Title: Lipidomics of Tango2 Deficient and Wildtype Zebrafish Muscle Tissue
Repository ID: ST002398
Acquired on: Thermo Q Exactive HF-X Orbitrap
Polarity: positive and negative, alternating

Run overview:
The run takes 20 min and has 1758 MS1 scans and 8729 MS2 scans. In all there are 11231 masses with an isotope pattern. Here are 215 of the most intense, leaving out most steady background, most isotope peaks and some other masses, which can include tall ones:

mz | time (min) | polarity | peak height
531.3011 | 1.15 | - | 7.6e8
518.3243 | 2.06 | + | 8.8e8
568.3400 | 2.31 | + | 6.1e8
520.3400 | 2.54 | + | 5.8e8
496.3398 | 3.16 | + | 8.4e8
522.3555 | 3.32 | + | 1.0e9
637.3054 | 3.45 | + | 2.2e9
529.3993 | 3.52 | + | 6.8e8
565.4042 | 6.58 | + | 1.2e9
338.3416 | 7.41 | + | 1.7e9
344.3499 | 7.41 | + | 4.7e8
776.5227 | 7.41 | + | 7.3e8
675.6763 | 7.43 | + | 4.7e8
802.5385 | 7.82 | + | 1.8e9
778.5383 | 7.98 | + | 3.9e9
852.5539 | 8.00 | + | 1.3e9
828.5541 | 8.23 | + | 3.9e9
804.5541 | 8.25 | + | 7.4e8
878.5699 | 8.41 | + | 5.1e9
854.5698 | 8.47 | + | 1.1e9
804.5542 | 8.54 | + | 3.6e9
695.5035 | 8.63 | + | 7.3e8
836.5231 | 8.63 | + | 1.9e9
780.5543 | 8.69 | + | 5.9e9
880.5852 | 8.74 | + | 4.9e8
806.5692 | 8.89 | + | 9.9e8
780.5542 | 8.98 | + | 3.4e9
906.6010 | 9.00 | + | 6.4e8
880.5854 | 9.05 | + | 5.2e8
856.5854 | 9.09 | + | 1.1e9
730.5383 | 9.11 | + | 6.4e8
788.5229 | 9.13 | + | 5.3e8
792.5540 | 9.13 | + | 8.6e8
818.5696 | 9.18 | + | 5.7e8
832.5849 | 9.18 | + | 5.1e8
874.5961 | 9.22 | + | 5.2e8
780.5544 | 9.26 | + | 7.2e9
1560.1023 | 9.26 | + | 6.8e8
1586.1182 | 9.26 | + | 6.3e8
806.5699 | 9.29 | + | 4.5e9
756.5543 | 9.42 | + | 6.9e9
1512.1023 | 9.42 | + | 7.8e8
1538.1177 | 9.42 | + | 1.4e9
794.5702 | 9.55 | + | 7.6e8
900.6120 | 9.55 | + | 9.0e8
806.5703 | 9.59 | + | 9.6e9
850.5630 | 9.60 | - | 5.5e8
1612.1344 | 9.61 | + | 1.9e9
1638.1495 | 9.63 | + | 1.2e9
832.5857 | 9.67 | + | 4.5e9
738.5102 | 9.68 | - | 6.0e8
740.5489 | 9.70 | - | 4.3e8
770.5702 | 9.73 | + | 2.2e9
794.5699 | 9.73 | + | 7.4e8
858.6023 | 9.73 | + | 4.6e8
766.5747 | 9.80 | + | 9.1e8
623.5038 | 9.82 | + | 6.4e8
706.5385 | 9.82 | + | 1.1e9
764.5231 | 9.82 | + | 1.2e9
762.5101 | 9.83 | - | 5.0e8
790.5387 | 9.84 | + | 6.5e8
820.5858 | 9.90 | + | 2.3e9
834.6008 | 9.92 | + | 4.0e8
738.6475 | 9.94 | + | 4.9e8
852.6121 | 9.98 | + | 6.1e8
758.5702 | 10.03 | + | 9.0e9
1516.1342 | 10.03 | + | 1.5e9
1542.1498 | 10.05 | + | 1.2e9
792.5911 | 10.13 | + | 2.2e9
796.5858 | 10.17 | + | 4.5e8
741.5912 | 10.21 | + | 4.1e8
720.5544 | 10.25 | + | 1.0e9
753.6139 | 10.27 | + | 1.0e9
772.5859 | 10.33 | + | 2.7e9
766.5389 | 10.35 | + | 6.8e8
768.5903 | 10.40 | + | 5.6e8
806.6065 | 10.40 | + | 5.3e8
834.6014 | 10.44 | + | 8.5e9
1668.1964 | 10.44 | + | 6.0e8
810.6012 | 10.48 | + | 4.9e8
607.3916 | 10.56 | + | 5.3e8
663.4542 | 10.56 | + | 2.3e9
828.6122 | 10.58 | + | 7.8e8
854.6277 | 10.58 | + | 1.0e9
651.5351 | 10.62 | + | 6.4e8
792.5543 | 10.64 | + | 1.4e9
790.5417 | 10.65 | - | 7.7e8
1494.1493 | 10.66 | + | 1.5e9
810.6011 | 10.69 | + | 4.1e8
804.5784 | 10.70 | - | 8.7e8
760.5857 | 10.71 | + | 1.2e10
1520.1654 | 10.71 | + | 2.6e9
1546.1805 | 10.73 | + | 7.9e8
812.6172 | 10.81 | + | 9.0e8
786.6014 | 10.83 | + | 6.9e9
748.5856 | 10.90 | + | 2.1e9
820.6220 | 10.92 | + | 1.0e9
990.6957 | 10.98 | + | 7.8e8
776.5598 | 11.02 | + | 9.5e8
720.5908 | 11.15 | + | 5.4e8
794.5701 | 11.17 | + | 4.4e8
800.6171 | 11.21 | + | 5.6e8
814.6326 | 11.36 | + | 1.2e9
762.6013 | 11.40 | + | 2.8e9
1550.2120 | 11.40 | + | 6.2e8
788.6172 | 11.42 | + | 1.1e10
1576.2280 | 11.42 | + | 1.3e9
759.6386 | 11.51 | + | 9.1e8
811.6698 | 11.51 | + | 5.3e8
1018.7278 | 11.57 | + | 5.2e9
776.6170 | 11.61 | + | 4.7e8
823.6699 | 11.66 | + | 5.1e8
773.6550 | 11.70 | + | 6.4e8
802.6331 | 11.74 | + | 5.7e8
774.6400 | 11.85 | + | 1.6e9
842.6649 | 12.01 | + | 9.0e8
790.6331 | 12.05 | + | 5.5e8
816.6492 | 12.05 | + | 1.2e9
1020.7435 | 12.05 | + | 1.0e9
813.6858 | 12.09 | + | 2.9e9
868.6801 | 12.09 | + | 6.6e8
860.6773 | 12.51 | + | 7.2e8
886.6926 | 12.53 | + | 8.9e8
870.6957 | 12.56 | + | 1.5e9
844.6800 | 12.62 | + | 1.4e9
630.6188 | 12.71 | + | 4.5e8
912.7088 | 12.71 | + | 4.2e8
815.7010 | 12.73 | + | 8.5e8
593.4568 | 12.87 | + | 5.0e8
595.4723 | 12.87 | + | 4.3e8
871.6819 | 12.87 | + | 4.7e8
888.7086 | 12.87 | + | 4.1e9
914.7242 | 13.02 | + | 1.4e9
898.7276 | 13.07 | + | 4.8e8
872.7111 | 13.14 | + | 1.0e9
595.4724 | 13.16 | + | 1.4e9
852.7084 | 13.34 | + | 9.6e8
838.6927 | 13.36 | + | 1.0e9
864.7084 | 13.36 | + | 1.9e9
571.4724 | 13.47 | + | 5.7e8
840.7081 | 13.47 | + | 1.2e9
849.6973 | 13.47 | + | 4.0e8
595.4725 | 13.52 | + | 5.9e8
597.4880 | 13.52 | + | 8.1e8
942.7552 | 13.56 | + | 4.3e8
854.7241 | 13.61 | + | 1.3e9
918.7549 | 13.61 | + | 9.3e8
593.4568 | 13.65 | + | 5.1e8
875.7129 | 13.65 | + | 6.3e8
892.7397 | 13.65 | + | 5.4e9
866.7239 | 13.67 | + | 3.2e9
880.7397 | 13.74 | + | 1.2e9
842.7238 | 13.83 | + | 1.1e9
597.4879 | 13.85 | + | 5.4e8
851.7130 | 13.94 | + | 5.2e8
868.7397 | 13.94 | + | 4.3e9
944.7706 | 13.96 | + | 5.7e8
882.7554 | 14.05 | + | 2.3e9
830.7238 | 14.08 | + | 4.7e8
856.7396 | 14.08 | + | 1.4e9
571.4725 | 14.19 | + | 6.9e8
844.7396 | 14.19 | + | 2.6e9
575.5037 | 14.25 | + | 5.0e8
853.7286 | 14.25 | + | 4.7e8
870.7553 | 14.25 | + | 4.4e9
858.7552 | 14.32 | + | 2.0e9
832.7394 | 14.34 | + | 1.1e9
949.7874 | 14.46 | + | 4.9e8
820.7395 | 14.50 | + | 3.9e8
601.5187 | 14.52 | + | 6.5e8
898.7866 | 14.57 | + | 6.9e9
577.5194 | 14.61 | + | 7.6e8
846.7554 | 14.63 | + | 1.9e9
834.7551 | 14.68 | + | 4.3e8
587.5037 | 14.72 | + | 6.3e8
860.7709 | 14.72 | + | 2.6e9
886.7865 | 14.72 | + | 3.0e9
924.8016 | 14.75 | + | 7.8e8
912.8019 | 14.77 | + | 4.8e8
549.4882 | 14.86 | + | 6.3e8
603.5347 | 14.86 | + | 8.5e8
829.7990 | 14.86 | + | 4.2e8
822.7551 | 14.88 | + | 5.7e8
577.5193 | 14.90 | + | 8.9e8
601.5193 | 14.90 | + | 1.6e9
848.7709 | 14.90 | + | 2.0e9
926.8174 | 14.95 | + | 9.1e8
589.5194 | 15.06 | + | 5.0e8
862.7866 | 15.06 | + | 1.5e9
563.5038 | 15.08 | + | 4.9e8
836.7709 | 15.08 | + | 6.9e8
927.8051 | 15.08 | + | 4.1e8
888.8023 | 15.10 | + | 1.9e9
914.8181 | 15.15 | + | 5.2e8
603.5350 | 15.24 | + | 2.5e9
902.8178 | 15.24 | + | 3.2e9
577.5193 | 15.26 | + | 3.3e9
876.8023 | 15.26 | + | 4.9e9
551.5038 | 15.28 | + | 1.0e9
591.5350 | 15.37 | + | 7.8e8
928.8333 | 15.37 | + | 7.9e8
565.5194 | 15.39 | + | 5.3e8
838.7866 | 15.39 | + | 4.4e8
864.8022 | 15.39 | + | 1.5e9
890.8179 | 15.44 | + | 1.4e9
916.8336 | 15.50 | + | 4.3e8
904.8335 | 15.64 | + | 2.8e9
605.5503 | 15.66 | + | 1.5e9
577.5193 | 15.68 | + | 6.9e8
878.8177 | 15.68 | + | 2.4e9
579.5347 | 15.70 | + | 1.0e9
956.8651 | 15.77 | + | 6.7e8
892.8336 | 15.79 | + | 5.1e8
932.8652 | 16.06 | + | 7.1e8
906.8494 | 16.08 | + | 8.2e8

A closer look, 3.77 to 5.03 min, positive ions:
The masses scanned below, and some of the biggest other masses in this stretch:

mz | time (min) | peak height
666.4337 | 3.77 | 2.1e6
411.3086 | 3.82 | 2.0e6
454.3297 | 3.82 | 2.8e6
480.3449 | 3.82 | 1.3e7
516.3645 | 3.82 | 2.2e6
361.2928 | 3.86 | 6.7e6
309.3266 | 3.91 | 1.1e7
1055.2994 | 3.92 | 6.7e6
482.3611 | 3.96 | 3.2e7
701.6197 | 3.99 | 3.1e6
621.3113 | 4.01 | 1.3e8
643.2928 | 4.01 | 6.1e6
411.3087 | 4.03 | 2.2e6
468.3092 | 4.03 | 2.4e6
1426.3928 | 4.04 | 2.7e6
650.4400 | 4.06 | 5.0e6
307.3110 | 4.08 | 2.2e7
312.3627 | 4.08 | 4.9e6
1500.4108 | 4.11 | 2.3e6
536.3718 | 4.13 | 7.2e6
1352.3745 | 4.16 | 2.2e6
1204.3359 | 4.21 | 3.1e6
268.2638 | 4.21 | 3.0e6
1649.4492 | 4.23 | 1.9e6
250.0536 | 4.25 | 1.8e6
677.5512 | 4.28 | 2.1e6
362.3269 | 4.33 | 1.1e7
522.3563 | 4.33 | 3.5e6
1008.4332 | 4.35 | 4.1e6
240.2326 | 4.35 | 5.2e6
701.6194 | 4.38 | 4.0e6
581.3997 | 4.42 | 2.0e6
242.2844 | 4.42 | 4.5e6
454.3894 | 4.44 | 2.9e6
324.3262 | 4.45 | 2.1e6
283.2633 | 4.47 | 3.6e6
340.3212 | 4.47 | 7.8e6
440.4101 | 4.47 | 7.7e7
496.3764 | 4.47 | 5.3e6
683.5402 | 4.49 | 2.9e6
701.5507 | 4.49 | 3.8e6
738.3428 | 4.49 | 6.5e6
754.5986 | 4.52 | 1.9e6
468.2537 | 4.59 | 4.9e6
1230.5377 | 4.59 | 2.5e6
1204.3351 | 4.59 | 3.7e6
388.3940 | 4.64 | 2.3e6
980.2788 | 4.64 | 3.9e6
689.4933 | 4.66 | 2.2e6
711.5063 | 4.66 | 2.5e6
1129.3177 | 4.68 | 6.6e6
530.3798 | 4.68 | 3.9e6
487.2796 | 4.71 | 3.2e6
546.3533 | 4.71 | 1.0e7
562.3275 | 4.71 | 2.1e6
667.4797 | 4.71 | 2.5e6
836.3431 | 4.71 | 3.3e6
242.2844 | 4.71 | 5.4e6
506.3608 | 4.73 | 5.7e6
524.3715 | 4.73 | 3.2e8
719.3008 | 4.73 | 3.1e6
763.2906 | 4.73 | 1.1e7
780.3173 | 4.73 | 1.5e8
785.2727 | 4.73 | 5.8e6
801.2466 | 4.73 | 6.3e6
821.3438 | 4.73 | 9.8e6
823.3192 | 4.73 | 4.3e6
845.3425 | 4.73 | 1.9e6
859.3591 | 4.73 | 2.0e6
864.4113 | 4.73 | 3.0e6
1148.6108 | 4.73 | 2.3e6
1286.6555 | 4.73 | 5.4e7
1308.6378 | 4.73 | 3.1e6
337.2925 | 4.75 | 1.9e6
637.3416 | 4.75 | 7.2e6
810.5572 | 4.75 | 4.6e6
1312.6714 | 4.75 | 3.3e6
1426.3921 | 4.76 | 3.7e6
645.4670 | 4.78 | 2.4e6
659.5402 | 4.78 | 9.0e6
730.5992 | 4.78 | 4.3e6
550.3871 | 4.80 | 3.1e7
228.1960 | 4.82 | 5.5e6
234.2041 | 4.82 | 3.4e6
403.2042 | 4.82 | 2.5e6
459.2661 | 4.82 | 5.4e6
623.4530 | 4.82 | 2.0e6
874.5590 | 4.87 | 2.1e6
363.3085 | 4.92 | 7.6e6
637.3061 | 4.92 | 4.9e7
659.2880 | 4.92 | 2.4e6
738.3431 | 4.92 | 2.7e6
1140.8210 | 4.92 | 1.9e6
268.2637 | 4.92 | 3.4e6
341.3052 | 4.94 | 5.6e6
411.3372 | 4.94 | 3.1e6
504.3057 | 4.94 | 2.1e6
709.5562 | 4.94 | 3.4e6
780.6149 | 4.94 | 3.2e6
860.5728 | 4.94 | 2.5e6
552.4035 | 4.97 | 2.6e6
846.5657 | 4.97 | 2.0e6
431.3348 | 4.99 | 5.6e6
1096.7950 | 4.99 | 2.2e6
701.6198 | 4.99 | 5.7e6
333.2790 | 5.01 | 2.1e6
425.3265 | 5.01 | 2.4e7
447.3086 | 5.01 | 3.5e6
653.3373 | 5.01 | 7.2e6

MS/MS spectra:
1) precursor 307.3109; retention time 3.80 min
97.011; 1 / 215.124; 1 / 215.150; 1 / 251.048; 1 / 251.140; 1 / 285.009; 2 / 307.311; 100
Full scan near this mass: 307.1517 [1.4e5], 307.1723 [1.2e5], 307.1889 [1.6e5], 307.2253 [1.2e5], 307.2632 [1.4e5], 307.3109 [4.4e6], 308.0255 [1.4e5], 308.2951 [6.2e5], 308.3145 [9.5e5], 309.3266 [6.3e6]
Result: Reads as siloxane background ion. (p = 0.95)

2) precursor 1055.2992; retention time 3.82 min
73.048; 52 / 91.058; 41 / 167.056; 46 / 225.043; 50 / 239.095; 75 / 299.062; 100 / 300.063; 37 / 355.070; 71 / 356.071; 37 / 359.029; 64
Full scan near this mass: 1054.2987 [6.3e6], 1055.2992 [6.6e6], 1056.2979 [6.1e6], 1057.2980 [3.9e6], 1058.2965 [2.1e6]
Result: No confident formula. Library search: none.

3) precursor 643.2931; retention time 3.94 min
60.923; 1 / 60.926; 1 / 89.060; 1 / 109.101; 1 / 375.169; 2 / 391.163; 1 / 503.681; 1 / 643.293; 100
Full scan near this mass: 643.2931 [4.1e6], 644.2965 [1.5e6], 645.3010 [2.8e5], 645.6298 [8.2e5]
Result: Best ion formula, uncertain: C33H50NaO7P2+. Another ion of the same compound would help confirm this.

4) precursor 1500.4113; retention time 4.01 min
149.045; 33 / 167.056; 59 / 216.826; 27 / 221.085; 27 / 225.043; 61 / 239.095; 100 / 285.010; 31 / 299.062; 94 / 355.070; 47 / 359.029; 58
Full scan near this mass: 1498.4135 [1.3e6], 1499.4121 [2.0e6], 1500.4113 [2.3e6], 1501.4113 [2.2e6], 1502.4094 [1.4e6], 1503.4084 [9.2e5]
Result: Reads as siloxane background ion. (p = 0.95)

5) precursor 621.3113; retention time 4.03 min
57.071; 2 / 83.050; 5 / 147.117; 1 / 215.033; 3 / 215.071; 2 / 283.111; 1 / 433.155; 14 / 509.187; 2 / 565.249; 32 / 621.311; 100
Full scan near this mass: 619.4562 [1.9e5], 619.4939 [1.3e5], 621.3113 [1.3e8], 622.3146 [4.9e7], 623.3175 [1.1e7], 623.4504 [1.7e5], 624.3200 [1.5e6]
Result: Losses from the precursor: C4H8 to 565.249. Best ion formula, uncertain: C33H51O7P2+. A better scan would help confirm this. (p = 0.71)

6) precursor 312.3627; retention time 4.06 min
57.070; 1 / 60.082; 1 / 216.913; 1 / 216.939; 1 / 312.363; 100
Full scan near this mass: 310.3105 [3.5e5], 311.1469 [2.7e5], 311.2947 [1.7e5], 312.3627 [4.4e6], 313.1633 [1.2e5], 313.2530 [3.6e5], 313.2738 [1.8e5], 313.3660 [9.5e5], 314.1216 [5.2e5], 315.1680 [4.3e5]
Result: Fragment formulas: 60.082 C3H10N+, 57.070 C4H9+. [M]+ of C21H46N; a weak lead is trimethyl(octadecyl)azanium, CCCCCCCCCCCCCCCCCC[N+](C)(C)C or something close to it. (p = 0.55)

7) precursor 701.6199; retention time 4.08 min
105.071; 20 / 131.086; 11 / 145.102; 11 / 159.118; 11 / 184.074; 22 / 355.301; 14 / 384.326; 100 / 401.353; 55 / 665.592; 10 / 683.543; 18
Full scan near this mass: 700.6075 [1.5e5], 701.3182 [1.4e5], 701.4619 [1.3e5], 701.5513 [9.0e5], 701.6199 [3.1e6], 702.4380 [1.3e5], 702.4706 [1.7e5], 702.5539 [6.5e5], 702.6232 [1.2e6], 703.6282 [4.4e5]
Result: Assigned product ions: 401.353 C26H45N2O+, 355.301 C25H39O+, 131.086 C10H11+, 105.071 C8H9+. Best ion formula, uncertain: C44H81N2O4+. (p = 0.67).
Ranked candidates for C44H80N2O4 [M+H]+:
  0.41 CCCCCCC(O)CCCCCCCCCCC(=O)NCc1cccc(CNC(=O)CCCCCCCCCCC(O)CCCCCC)c1
  0.59 none of these

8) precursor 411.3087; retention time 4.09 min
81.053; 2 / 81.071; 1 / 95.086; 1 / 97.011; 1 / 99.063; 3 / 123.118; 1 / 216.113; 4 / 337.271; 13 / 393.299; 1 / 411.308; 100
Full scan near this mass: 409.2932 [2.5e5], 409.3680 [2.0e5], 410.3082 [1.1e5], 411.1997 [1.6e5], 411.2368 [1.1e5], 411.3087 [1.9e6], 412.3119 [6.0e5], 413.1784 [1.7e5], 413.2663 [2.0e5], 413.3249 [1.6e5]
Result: Low-mass fragments fit 95.086 C7H11+, 81.071 C6H9+. No confident formula. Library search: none.

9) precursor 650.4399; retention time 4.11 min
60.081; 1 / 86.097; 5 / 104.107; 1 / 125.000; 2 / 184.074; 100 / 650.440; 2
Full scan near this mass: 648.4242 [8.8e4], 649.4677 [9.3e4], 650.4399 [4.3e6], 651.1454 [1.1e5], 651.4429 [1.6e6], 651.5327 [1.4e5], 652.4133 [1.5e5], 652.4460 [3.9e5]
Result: Fragments: 184.074 C5H15NO4P+, 86.097 C5H12N+. Tentatively the lipid PC 25:1;O (C33H65NO9P, [M]+). (p = 0.70)

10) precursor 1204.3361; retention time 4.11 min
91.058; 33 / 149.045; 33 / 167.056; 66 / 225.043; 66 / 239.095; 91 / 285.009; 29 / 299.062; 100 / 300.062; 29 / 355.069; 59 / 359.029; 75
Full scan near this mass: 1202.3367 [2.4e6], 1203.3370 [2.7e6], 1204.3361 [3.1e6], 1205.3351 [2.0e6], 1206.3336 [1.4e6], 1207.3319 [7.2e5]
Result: Low-mass fragments fit 149.045 C5H9O5+. No confident formula. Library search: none.

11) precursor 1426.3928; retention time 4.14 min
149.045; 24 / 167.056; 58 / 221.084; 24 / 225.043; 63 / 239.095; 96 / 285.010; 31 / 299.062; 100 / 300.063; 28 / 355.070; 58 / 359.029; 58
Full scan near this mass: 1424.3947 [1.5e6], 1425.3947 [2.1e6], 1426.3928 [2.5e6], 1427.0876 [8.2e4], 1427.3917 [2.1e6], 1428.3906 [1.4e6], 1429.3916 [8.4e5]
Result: Low-mass fragments fit 149.045 C5H9O5+. No confident formula. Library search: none.

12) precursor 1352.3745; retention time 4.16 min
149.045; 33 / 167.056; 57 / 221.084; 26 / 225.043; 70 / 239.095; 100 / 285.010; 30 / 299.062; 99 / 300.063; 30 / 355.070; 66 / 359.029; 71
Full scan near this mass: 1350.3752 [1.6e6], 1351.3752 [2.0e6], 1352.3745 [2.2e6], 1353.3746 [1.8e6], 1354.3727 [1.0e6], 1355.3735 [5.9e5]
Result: Low-mass fragments fit 149.045 C5H9O5+. No confident formula. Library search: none.

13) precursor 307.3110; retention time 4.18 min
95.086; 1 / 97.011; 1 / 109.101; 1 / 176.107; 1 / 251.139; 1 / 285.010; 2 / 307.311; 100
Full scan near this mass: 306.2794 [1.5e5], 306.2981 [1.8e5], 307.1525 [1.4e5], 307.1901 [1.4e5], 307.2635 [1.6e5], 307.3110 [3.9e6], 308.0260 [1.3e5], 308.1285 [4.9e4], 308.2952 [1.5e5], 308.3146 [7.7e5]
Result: Reads as siloxane background ion. A better scan would help confirm this. (p = 0.93)

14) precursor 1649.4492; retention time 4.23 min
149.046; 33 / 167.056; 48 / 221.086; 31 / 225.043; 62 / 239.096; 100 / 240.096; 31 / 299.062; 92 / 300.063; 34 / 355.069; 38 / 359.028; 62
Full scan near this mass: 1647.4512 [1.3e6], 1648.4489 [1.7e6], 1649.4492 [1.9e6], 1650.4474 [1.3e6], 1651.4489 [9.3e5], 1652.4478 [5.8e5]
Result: Reads as siloxane background ion. (p = 0.95)

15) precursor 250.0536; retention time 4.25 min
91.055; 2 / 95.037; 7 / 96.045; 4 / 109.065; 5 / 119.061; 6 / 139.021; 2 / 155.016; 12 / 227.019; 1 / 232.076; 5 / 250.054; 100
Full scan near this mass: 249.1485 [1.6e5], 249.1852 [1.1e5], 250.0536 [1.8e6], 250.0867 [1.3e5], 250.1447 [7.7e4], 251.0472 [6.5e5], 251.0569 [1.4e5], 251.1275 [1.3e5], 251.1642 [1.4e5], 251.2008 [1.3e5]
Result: Low-mass fragments fit 109.065 C7H9O+, 96.045 C5H6NO+, 91.055 C7H7+. Commonly read as 91.055 (benzyl or tropylium), though other structures fit. No confident formula. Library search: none.

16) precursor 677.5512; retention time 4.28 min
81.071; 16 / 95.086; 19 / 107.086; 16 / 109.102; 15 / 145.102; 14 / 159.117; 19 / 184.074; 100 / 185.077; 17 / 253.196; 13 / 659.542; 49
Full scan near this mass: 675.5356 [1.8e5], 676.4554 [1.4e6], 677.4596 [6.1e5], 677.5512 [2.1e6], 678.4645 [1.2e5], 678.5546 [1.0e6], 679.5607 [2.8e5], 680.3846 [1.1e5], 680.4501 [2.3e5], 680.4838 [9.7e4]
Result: Assigned product ions: 659.542 C45H71O3+, 159.117 C12H15+, 95.086 C7H11+. Formula C45H72O4 ([M+H]+), rings plus double bonds: 10. No structure assigned.

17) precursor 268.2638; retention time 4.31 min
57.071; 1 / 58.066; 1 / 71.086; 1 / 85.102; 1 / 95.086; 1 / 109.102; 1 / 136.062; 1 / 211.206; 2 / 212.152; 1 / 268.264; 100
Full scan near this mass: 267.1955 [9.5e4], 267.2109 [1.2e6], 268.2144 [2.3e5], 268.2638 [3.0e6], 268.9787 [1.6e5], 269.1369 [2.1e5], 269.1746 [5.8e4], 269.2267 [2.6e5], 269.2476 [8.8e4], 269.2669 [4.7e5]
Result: Peaks explained: 211.206 C14H27O+, 95.086 C7H11+, 71.086 C5H11+. Composition C17H34NO+; not identified further. (p = 1.00)

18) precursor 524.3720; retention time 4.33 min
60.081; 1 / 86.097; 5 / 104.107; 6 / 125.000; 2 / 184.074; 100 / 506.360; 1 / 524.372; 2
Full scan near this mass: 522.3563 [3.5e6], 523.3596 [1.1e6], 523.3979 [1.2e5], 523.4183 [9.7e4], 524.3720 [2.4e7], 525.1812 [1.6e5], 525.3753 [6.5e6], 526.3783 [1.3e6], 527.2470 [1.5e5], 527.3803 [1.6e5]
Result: Assigned ions: 184.074 C5H15NO4P+, 104.107 C5H14NO+. Lipid: LPC 18:0 (C26H54NO7P, [M+H]+).

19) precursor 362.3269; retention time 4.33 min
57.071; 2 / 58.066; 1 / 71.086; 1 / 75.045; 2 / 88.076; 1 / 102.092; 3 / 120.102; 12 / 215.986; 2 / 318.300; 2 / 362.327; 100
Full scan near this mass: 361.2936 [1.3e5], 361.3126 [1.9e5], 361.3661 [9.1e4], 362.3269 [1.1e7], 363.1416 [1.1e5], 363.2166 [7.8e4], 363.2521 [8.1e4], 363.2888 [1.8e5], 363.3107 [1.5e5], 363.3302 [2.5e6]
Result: Fragments: 120.102 C5H14NO2+, 102.092 C5H12NO+, 75.045 C3H7O2+, 57.071 C4H9+. Composition C20H44NO4+; not identified further. (p = 1.00) Likely class: Organonitrogen compounds.

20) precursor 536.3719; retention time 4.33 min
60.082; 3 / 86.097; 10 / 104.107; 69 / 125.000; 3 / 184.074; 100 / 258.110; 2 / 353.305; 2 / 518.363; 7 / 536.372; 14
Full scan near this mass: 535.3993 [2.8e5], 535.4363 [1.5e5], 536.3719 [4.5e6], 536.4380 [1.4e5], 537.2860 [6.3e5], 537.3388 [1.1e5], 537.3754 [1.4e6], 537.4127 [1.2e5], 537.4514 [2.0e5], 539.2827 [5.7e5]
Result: Fragment formulas: 184.074 C5H15NO4P+, 104.107 C5H14NO+, 86.097 C5H12N+. Fragments are those of a lysophosphatidylcholine. Mass fits LPC 19:1, C27H54NO7P, as [M+H]+.

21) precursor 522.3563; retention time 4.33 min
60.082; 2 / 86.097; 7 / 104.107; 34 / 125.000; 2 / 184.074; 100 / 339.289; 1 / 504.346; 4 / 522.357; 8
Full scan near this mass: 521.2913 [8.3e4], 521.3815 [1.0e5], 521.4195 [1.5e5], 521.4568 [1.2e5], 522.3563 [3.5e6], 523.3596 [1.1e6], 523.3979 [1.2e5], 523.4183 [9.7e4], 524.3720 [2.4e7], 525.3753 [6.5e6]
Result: Fragment formulas: 504.346 C26H51NO6P+, 184.074 C5H15NO4P+, 104.107 C5H14NO+, 86.097 C5H12N+. [M+H]+ of LPC 18:1, C26H52NO7P (rule-based lipid annotation).

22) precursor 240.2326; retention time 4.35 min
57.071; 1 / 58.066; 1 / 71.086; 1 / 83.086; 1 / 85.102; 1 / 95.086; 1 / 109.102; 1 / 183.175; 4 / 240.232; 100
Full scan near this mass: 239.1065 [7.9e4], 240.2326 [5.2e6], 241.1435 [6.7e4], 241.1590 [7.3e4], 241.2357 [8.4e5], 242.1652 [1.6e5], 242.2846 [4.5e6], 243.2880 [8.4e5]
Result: Assigned ions: 183.175 C12H23O+, 95.086 C7H11+, 57.071 C4H9+. Composition C15H30NO+; not identified further. (p = 1.00)

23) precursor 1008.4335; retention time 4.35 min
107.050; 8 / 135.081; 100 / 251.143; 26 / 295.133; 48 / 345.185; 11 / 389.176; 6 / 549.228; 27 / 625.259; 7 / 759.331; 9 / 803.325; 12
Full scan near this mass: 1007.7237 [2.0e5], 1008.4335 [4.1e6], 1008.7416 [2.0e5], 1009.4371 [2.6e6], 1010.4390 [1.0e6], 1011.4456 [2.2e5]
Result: [M+NH4]+ of C63H58O11; best candidate, uncertain: CC(C)(c1ccc(O)cc1)c1ccc(OC(=O)Oc2ccc(C(C)(C)c3ccc(OC(=O)Oc4ccc(C(C)(C)c5ccc(OC(=O)Oc6ccc(C(C)(C)c7ccc(O)cc7)cc6)cc5)cc4)cc3)cc2)cc1. (p = 0.64).
Ranked candidates for C63H58O11 [M+NH4]+:
  0.64 CC(C)(c1ccc(O)cc1)c1ccc(OC(=O)Oc2ccc(C(C)(C)c3ccc(OC(=O)Oc4ccc(C(C)(C)c5ccc(OC(=O)Oc6ccc(C(C)(C)c7ccc(O)cc7)cc6)cc5)cc4)cc3)cc2)cc1
  0.36 none of these

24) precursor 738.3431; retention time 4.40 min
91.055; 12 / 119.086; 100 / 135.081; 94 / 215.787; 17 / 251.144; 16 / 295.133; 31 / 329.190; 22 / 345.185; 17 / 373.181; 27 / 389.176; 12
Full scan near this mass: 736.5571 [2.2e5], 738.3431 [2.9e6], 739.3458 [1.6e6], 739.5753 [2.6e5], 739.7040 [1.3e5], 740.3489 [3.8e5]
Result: Likely formula C47H44O7 ([M+NH4]+, ion C47H48NO7+). (p = 0.73). Likely class: Benzene and substituted derivatives.
Ranked candidates for C47H44O7 [M+NH4]+:
  0.12 CC(C)(c1ccccc1)c1ccc(OC(=O)Oc2ccc(C(C)(C)c3ccc(OC(=O)Oc4ccc(C(C)(C)c5ccc(O)cc5)cc4)cc3)cc2)cc1 (in silico)
  0.88 none of these

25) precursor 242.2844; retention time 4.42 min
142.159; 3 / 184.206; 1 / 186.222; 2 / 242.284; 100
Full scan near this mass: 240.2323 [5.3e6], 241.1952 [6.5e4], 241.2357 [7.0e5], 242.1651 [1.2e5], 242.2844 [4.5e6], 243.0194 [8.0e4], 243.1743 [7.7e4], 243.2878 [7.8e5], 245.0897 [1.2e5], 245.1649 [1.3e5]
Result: Losses from the precursor: C4H8 to 186.222. Fragments: 186.222 C12H28N+, 184.206 C12H26N+, 142.159 C9H20N+. [M]+ of C16H36N; best candidate, uncertain: Tetrabutylammonium, CCCC[N+](CCCC)(CCCC)CCCC. (p = 0.54). Likely class: Organonitrogen compounds.
Ranked candidates for C16H36N [M]+:
  0.54 Tetrabutylammonium, CCCC[N+](CCCC)(CCCC)CCCC
  0.46 none of these

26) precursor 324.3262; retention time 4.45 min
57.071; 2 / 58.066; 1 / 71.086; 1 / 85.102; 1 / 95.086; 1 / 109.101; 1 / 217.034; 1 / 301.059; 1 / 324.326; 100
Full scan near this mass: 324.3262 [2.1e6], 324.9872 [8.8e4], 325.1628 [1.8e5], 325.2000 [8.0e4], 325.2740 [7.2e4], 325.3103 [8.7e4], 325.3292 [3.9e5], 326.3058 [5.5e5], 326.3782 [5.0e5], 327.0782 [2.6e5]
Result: Assigned ions: 95.086 C7H11+, 71.086 C5H11+, 57.071 C4H9+. Best ion formula, uncertain: C21H42NO+. (p = 0.58)

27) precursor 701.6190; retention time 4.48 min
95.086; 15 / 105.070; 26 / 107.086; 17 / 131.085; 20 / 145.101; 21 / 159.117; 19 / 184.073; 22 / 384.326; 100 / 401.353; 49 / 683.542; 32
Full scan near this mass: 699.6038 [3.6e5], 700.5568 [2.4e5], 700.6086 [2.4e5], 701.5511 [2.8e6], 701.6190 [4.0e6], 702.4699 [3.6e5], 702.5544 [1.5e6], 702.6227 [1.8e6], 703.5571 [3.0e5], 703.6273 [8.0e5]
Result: Low-mass fragments fit 159.117 C12H15+, 145.101 C11H13+, 107.086 C8H11+, 105.070 C8H9+, 95.086 C7H11+. No confident formula. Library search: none.

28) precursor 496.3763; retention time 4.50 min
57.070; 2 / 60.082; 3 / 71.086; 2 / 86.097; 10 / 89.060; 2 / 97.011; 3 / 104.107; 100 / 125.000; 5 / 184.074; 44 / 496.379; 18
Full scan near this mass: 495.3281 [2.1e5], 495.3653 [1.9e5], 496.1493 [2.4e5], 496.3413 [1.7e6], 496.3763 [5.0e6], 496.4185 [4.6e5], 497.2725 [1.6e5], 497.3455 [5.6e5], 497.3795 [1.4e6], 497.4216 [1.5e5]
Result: Peaks explained: 184.074 C5H15NO4P+, 104.107 C5H14NO+. Tentatively the lipid LPC O-17:0 (C25H54NO6P, [M+H]+). (p = 0.57)

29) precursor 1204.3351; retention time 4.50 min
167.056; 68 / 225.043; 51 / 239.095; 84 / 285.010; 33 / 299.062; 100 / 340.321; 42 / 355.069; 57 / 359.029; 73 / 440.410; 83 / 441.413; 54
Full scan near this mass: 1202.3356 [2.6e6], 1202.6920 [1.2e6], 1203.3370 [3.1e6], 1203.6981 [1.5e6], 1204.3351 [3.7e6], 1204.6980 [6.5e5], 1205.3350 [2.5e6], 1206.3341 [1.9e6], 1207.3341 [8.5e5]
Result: Reads as siloxane background ion. (p = 0.95)

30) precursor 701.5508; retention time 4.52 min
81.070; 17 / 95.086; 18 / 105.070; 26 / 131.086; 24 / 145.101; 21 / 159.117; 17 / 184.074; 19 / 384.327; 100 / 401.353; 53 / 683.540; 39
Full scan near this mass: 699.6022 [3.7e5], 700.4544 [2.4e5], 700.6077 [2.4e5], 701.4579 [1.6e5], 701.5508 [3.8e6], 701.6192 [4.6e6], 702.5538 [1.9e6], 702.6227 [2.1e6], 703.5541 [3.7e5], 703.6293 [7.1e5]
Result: Low-mass fragments fit 145.101 C11H13+, 131.086 C10H11+, 105.070 C8H9+, 95.086 C7H11+, 81.070 C6H9+. No confident formula. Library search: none. The spectrum may be mixed.

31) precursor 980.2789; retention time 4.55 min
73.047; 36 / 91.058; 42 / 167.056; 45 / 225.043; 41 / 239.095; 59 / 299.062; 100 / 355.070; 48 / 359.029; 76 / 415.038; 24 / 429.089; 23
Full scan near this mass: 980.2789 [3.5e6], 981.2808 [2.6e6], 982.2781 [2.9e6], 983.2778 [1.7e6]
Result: No confident formula. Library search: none.

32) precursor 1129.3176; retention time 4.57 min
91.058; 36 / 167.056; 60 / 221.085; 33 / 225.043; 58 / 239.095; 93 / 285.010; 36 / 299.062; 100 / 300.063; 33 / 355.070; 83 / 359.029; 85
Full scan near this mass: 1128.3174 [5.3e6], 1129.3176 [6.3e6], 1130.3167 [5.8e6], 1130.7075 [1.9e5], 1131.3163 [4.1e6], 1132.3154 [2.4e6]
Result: No confident formula. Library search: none.

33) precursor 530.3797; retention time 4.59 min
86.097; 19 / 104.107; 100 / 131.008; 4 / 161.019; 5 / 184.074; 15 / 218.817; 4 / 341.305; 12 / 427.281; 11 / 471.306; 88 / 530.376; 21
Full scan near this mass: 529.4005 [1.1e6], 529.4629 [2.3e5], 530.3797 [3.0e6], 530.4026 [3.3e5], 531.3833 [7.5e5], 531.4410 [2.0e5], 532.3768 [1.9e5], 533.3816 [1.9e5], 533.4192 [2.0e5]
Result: Losses from the precursor: C3H9N to 471.306. Low-mass fragments fit 104.107 C5H14NO+, 86.097 C5H12N+. Commonly read as 104.107 (choline), though other structures fit. No confident formula. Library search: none.

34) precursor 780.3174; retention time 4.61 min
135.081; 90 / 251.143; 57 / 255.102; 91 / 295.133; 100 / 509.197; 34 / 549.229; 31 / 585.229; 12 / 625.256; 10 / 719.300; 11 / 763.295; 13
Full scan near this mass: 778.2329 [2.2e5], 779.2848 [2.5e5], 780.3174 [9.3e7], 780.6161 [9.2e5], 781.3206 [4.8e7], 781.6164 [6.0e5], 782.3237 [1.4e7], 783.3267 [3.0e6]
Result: Losses from the precursor: NH3 to 763.295. Low-mass fragments fit 135.081 C9H11O+. No confident formula. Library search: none.

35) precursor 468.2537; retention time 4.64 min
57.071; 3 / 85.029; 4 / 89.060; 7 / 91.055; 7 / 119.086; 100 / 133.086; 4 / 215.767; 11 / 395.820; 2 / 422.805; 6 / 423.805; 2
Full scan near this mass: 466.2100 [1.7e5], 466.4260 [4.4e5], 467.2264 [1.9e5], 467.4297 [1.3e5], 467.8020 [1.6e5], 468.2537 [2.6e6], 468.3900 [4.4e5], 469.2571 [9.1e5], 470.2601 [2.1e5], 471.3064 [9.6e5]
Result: Ranked ion formulas (unconfirmed): C31H34NO3+, score 0.66. Top candidate: [M+H]+ of C31H33NO3. Assuming C31H34NO3+: peaks explained: 119.086 C9H11+, 91.055 C7H7+. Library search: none.

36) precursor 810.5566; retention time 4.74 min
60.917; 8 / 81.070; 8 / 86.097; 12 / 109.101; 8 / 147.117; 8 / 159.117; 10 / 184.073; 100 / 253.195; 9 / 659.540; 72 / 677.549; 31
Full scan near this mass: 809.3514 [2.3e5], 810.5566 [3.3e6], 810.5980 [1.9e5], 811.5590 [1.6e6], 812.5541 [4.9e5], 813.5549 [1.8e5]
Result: Low-mass fragments fit 159.117 C12H15+, 147.117 C11H15+, 109.101 C8H13+, 86.097 C5H12N+, 81.070 C6H9+. No confident formula. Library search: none.

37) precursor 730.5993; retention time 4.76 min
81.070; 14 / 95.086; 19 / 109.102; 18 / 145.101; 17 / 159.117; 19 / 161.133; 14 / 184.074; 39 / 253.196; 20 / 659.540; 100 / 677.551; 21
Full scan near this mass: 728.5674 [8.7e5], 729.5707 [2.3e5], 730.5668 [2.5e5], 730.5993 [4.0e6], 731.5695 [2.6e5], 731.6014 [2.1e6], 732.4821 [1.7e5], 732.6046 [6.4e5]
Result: Low-mass fragments fit 161.133 C12H17+, 145.101 C11H13+, 109.102 C8H13+, 95.086 C7H11+, 81.070 C6H9+. No confident formula. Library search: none.

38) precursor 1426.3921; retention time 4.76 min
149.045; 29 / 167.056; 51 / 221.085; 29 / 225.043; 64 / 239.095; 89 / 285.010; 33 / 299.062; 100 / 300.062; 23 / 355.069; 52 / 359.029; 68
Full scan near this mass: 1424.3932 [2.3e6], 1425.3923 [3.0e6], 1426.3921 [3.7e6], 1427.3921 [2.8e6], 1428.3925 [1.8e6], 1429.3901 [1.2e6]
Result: Low-mass fragments fit 149.045 C5H9O5+. No confident formula. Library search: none.

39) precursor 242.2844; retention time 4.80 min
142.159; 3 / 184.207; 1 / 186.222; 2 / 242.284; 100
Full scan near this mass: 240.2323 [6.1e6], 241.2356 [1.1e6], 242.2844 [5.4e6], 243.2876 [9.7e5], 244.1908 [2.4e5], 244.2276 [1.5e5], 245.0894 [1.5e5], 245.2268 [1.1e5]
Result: Losses from the precursor: C4H8 to 186.222. Peaks explained: 186.222 C12H28N+, 142.159 C9H20N+. [M]+ of C16H36N; best candidate, uncertain: Tetrabutylammonium, CCCC[N+](CCCC)(CCCC)CCCC. (p = 0.54). Likely class: Organonitrogen compounds.
Ranked candidates for C16H36N [M]+:
  0.54 Tetrabutylammonium, CCCC[N+](CCCC)(CCCC)CCCC
  0.46 none of these

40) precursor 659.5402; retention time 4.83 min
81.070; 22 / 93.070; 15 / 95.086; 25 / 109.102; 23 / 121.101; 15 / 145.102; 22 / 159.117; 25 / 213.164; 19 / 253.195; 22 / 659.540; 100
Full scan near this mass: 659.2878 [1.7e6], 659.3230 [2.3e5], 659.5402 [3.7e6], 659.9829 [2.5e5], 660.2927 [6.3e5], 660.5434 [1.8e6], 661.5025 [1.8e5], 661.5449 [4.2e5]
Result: Ranked ion formulas (unconfirmed): C45H71O3+, score 0.80; C37H75N2O5S+, score 0.19. Assuming C45H71O3+: fragments: 253.195 C19H25+, 159.117 C12H15+, 145.102 C11H13+, 109.102 C8H13+, 95.086 C7H11+, 81.070 C6H9+. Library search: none.

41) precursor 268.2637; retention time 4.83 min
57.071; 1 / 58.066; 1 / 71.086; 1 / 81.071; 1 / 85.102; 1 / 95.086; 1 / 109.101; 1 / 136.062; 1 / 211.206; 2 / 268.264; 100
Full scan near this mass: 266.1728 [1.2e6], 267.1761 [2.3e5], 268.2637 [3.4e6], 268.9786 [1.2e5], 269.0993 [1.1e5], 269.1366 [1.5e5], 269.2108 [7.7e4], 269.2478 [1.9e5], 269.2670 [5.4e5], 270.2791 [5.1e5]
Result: Assigned ions: 95.086 C7H11+, 71.086 C5H11+, 57.071 C4H9+. Composition C17H34NO+; not identified further. (p = 1.00)

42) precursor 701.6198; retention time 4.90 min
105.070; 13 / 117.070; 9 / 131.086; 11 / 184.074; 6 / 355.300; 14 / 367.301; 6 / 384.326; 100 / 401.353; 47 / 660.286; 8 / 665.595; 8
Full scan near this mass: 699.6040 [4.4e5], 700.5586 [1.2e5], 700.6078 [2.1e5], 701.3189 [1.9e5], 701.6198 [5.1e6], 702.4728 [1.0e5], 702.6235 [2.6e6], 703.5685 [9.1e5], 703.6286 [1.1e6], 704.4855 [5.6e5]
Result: Best ion formula, uncertain: C44H81N2O4+. (p = 0.67). Likely class: Fatty Acyls.
Ranked candidates for C44H80N2O4 [M+H]+:
  0.43 CCCCCCC(O)CCCCCCCCCCC(=O)NCc1cccc(CNC(=O)CCCCCCCCCCC(O)CCCCCC)c1
  0.57 none of these

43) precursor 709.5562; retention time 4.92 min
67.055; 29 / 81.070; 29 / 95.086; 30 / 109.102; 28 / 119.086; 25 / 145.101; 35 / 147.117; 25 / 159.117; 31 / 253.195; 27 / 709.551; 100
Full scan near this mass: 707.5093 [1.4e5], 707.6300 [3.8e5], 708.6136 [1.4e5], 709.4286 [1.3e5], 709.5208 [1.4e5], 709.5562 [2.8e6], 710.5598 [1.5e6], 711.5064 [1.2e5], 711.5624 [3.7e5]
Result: Ranked ion formulas (unconfirmed): C49H73O3+, score 0.67. Top candidate: [M+H]+ of C49H72O3. Assuming C49H73O3+: fragment formulas: 159.117 C12H15+, 145.101 C11H13+, 109.102 C8H13+, 95.086 C7H11+, 81.070 C6H9+, 67.055 C5H7+. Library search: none.

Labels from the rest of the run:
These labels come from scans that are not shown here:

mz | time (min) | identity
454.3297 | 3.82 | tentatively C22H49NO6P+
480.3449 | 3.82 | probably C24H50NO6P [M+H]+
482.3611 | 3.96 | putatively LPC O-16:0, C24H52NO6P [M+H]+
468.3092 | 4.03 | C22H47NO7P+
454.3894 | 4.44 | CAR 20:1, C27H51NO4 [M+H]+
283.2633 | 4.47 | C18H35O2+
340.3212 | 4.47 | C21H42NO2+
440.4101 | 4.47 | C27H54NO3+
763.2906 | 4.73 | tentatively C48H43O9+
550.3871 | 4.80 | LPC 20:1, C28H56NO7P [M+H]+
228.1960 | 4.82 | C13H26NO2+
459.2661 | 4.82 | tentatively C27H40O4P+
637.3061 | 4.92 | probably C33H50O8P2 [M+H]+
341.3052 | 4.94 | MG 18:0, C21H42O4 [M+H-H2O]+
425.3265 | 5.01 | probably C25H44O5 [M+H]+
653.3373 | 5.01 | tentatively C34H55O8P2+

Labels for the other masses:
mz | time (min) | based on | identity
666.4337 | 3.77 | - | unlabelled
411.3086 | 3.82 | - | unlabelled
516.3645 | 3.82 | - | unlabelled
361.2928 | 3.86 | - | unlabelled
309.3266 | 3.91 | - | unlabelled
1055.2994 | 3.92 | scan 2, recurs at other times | unlabelled (perhaps background, or a peak's tail)
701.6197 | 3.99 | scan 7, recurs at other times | tentatively C44H81N2O4+ (perhaps background, or a peak's tail)
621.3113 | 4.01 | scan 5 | tentatively C33H51O7P2+
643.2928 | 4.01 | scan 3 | tentatively C33H50NaO7P2+
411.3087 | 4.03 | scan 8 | unlabelled
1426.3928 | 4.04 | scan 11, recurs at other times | unlabelled (perhaps background, or a peak's tail)
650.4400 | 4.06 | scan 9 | tentatively PC 25:1;O, C33H65NO9P [M]+
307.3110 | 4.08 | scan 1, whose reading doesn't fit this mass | unlabelled
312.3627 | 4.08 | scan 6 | tentatively trimethyl(octadecyl)azanium or an isomer, C21H46N [M]+, usually a lab contaminant
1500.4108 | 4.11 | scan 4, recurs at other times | probably a siloxane background ion (perhaps background, or a peak's tail)
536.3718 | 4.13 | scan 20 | LPC 19:1, C27H54NO7P [M+H]+
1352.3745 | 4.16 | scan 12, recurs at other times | unlabelled (perhaps background, or a peak's tail)
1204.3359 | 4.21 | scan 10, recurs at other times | unlabelled (perhaps background, or a peak's tail)
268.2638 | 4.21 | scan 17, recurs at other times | C17H34NO+ (perhaps background, or a peak's tail)
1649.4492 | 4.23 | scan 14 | probably a siloxane background ion
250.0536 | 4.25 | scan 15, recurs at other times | unlabelled (perhaps background, or a peak's tail)
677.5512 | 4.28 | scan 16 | probably C45H72O4 [M+H]+
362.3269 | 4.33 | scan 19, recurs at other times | C20H44NO4+ (perhaps background, or a peak's tail)
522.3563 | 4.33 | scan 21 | LPC 18:1, C26H52NO7P [M+H]+
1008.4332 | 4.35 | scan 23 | tentatively CC(C)(c1ccc(O)cc1)c1ccc(OC(=O)Oc2ccc(C(C)(C)c3ccc(OC(=O)Oc4ccc(C(C)(C)c5ccc(OC(=O)Oc6ccc(C(C)(C)c7ccc(O)cc7)cc6)cc5)cc4)cc3)cc2)cc1, C63H58O11 [M+NH4]+
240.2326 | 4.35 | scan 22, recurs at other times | C15H30NO+ (perhaps background, or a peak's tail)
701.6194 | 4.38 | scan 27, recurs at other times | unlabelled (perhaps background, or a peak's tail)
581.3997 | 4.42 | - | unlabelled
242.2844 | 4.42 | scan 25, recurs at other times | tentatively Tetrabutylammonium, C16H36N [M]+, usually a lab contaminant (perhaps background, or a peak's tail)
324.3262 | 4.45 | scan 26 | tentatively C21H42NO+
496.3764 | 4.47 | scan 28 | tentatively LPC O-17:0, C25H54NO6P [M+H]+
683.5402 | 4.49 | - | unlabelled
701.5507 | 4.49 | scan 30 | unlabelled
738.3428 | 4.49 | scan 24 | probably C47H44O7 [M+NH4]+
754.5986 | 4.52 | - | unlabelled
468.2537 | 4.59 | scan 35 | unlabelled
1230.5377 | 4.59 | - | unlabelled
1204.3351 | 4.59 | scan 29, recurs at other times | probably a siloxane background ion (perhaps background, or a peak's tail)
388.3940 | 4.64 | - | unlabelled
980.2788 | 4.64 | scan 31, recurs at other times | unlabelled (perhaps background, or a peak's tail)
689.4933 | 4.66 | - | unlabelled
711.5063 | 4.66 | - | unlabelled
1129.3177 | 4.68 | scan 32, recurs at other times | unlabelled (perhaps background, or a peak's tail)
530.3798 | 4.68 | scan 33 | unlabelled
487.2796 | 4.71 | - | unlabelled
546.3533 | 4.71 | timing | probably [M+Na]+ of the molecule that gives 524.3715 (LPC 18:0)
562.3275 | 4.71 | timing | probably [M+K]+ of the molecule that gives 524.3715 (LPC 18:0)
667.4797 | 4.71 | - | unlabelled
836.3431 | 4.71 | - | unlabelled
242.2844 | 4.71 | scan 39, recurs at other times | tentatively Tetrabutylammonium, C16H36N [M]+, usually a lab contaminant (perhaps background, or a peak's tail)
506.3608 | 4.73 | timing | probably [M+H-H2O]+ of the molecule that gives 524.3715 (LPC 18:0)
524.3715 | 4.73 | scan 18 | LPC 18:0, C26H54NO7P [M+H]+
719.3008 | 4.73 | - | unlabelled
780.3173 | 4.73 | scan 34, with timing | probably [M+NH4]+ of the molecule that gives 763.2906 (tentatively C48H42O9)
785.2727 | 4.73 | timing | probably [M+Na]+ of the molecule that gives 763.2906 (tentatively C48H42O9)
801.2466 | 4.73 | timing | probably [M+K]+ of the molecule that gives 763.2906 (tentatively C48H42O9)
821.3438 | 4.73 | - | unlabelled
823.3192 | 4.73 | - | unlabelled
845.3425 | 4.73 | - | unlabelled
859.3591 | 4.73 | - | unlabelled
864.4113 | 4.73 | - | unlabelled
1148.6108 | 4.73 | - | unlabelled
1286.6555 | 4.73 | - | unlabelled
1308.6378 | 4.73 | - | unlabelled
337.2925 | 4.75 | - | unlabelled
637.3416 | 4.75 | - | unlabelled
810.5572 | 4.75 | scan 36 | unlabelled
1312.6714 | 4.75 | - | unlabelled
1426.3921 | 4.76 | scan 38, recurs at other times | unlabelled (perhaps background, or a peak's tail)
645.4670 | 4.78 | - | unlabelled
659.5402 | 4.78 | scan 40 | unlabelled
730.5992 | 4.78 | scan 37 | unlabelled
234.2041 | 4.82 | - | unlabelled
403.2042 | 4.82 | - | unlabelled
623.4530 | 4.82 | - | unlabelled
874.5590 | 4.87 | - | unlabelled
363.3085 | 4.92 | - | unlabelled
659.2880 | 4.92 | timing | probably [M+Na]+ of the molecule that gives 637.3061 (C33H50O8P2)
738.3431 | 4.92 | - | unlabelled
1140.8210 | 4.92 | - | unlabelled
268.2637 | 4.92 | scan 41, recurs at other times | C17H34NO+ (perhaps background, or a peak's tail)
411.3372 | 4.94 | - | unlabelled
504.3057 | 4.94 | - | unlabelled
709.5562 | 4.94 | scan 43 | unlabelled
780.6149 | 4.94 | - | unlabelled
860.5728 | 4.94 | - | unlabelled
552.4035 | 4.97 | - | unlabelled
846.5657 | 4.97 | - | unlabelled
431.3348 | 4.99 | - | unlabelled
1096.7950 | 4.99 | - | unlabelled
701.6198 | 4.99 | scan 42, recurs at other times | tentatively C44H81N2O4+ (perhaps background, or a peak's tail)
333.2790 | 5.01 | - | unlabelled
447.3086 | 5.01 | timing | probably [M+Na]+ of the molecule that gives 425.3265 (C25H44O5)

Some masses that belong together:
- At 4.73 min, 4 masses probably come from one molecule, LPC 18:0 (C26H54NO7P): 524.3715 [M+H]+, 546.3533 [M+Na]+, 562.3275 [M+K]+ and 506.3608 [M+H-H2O]+.
- At 4.73 min, 4 masses probably come from one molecule, C48H42O9: 763.2906 [M+H]+, 785.2727 [M+Na]+, 780.3173 [M+NH4]+ and 801.2466 [M+K]+.
- At 4.92 min, 2 masses probably come from one molecule, C33H50O8P2: 637.3061 [M+H]+ and 659.2880 [M+Na]+.
- At 5.01 min, 2 masses probably come from one molecule, C25H44O5: 425.3265 [M+H]+ and 447.3086 [M+Na]+.